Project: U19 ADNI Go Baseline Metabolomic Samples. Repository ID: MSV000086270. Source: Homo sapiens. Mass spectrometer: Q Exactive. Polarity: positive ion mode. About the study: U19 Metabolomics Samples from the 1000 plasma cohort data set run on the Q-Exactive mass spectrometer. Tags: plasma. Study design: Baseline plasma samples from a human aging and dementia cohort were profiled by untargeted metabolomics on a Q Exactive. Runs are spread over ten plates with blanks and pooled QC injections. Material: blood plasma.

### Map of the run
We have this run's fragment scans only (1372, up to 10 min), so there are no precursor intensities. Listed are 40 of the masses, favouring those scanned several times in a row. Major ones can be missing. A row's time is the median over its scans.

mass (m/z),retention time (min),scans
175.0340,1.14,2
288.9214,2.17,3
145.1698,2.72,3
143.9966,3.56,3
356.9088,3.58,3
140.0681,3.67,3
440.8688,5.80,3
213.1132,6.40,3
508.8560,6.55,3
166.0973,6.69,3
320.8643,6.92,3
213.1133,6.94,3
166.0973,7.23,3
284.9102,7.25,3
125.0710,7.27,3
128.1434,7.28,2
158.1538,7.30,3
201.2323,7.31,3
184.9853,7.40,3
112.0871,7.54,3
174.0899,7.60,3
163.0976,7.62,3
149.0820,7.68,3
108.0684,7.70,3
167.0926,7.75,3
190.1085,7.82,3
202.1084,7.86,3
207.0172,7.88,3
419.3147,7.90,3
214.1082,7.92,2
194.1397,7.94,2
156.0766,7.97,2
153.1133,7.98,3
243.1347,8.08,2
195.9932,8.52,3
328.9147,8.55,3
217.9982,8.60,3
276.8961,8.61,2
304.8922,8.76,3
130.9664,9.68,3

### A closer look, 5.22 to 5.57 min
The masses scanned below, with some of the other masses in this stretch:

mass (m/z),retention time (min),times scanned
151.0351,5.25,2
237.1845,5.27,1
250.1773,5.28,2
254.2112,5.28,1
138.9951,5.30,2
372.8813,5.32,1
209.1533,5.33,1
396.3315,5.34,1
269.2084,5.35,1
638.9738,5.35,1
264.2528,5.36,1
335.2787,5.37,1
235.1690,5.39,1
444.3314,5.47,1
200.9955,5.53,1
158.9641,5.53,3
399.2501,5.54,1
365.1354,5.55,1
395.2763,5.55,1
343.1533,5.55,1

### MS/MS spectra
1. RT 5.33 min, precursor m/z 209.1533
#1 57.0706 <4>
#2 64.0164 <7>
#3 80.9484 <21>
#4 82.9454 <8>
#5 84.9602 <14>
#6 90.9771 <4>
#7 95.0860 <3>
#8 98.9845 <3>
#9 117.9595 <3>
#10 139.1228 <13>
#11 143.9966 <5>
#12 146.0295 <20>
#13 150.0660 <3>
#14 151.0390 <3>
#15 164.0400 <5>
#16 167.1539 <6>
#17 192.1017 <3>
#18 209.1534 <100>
Ion formula probably C13H21O2+. This scan alone may not settle the call.

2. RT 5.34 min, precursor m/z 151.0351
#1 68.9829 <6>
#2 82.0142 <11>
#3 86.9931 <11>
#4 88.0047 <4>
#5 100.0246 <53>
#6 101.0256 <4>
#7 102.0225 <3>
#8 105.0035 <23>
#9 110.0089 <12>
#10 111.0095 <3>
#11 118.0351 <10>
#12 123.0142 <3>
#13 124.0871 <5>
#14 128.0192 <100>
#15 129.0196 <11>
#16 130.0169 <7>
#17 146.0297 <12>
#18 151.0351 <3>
Probably not a sample metabolite as such: magnesium adduct ion, MgC5H7N2O2+. Estimated probability 0.79.

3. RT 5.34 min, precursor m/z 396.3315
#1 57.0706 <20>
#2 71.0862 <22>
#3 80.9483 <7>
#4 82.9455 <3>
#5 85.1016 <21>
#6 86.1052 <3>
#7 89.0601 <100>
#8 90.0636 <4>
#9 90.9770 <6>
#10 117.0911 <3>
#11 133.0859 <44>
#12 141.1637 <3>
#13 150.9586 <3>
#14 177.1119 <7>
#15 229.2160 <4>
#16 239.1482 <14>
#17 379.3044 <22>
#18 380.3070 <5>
[M+NH4]+ of C20H42O6; a weak lead is 2-[2-[2-[2-(2-decoxyethoxy)ethoxy]ethoxy]ethoxy]ethanol, CCCCCCCCCCOCCOCCOCCOCCOCCO or something close to it. Estimated probability 0.52.
Assigned peaks: m/z 57.0706 C4H9+; m/z 71.0862 C5H11+; m/z 85.1016 C6H13+; m/z 89.0601 C4H9O2+; m/z 133.0859 C6H13O3+; m/z 177.1119 C8H17O4+; m/z 239.1482 C10H23O6+

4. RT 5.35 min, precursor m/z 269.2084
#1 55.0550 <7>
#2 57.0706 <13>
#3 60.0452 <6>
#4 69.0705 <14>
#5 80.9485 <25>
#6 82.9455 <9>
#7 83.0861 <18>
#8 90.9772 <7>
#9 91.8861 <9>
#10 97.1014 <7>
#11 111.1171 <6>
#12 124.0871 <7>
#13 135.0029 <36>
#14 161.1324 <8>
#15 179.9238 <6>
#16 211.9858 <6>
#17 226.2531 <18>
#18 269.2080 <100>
Ion formula C14H30NaO3+; adduct and structure open. Another ion of the same compound would help confirm this.

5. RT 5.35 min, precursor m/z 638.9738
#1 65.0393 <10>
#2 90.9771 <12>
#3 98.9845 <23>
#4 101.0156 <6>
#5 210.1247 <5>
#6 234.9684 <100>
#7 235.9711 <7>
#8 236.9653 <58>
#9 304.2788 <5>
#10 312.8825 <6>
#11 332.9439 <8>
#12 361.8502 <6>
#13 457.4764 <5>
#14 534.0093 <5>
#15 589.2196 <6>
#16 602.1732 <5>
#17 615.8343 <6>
Reads as inorganic or metal-containing ion. Estimated probability 0.65.

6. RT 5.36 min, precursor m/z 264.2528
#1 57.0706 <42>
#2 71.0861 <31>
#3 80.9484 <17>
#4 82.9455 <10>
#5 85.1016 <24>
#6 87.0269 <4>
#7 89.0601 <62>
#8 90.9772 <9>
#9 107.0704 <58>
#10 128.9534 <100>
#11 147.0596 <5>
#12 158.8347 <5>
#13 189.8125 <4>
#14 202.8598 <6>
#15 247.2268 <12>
Likely formula C14H30O3 ([M+NH4]+, ion C14H34NO3+). Estimated probability 0.99.
Assigned peaks: m/z 57.0706 C4H9+; m/z 71.0861 C5H11+; m/z 85.1016 C6H13+; m/z 107.0704 C4H11O3+; m/z 247.2268 C14H31O3+ (loss of NH3)
Possible structures for C14H30O3 [M+NH4]+ (probability): 0.40 2-(2-decoxyethoxy)ethanol, CCCCCCCCCCOCCOCCO; 0.09 2-[2-(8-methylnonoxy)ethoxy]ethanol, CC(C)CCCCCCCOCCOCCO; 0.04 2-[2-(7-methylnonoxy)ethoxy]ethanol, CCC(C)CCCCCCOCCOCCO; 0.03 2-[2-(3-methylnonoxy)ethoxy]ethanol, CCCCCCC(C)CCOCCOCCO; 0.44 not listed

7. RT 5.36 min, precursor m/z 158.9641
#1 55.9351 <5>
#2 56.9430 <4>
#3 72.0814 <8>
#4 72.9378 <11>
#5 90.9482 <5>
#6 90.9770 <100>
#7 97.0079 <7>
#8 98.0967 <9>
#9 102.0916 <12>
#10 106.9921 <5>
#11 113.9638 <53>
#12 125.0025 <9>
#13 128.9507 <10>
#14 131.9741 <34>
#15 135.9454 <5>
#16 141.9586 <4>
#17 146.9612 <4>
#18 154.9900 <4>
Reads as salt cluster ion. Estimated probability 0.80.

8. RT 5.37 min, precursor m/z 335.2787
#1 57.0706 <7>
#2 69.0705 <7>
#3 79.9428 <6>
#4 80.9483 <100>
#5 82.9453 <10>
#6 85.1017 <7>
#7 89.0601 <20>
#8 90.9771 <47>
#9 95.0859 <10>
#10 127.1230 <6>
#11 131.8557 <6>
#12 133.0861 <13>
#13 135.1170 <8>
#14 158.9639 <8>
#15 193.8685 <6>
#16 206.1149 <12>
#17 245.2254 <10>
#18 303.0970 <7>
Ion formula C18H39O5+; adduct and structure open. Some main peaks are unassigned, so the spectrum may be mixed.

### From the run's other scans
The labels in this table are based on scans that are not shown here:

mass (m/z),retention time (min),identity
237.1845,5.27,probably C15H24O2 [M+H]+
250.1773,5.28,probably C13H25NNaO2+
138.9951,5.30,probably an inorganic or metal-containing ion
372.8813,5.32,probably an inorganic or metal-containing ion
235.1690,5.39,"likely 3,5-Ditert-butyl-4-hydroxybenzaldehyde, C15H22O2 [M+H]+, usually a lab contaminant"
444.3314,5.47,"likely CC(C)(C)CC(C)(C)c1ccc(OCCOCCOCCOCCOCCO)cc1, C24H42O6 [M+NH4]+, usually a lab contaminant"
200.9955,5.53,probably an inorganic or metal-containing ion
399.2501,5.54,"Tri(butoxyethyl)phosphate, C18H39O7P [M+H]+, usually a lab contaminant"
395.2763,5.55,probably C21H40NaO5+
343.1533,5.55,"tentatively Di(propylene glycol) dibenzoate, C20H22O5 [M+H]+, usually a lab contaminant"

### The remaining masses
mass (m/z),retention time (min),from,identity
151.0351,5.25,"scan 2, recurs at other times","probably a magnesium adduct ion (perhaps background, or a peak's tail)"
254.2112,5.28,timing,probably [M+NH4]+ of the molecule that gives 237.1845 (C15H24O2)
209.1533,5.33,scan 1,tentatively C13H21O2+
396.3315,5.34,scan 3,"tentatively 2-[2-[2-[2-(2-decoxyethoxy)ethoxy]ethoxy]ethoxy]ethanol or an isomer, C20H42O6 [M+NH4]+, usually a lab contaminant"
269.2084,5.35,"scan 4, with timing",probably [M+Na]+ of the molecule that gives 264.2528 (C14H30O3)
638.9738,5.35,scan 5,probably an inorganic or metal-containing ion
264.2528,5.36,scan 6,probably C14H30O3 [M+NH4]+
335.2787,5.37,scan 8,probably C18H39O5+ (the spectrum may be mixed)
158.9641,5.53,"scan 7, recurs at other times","probably a salt cluster ion (perhaps background, or a peak's tail)"
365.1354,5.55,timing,"probably [M+Na]+ of the molecule that gives 343.1533 (tentatively Di(propylene glycol) dibenzoate), usually a lab contaminant"

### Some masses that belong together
- At 5.27 min, 2 masses probably come from one molecule, C15H24O2: 237.1845 [M+H]+ and 254.2112 [M+NH4]+.
- At 5.36 min, 2 masses probably come from one molecule, C14H30O3: 264.2528 [M+NH4]+ and 269.2084 [M+Na]+.
- At 5.55 min, 2 masses probably come from one molecule, tentatively Di(propylene glycol) dibenzoate (C20H22O5), usually a lab contaminant: 343.1533 [M+H]+ and 365.1354 [M+Na]+.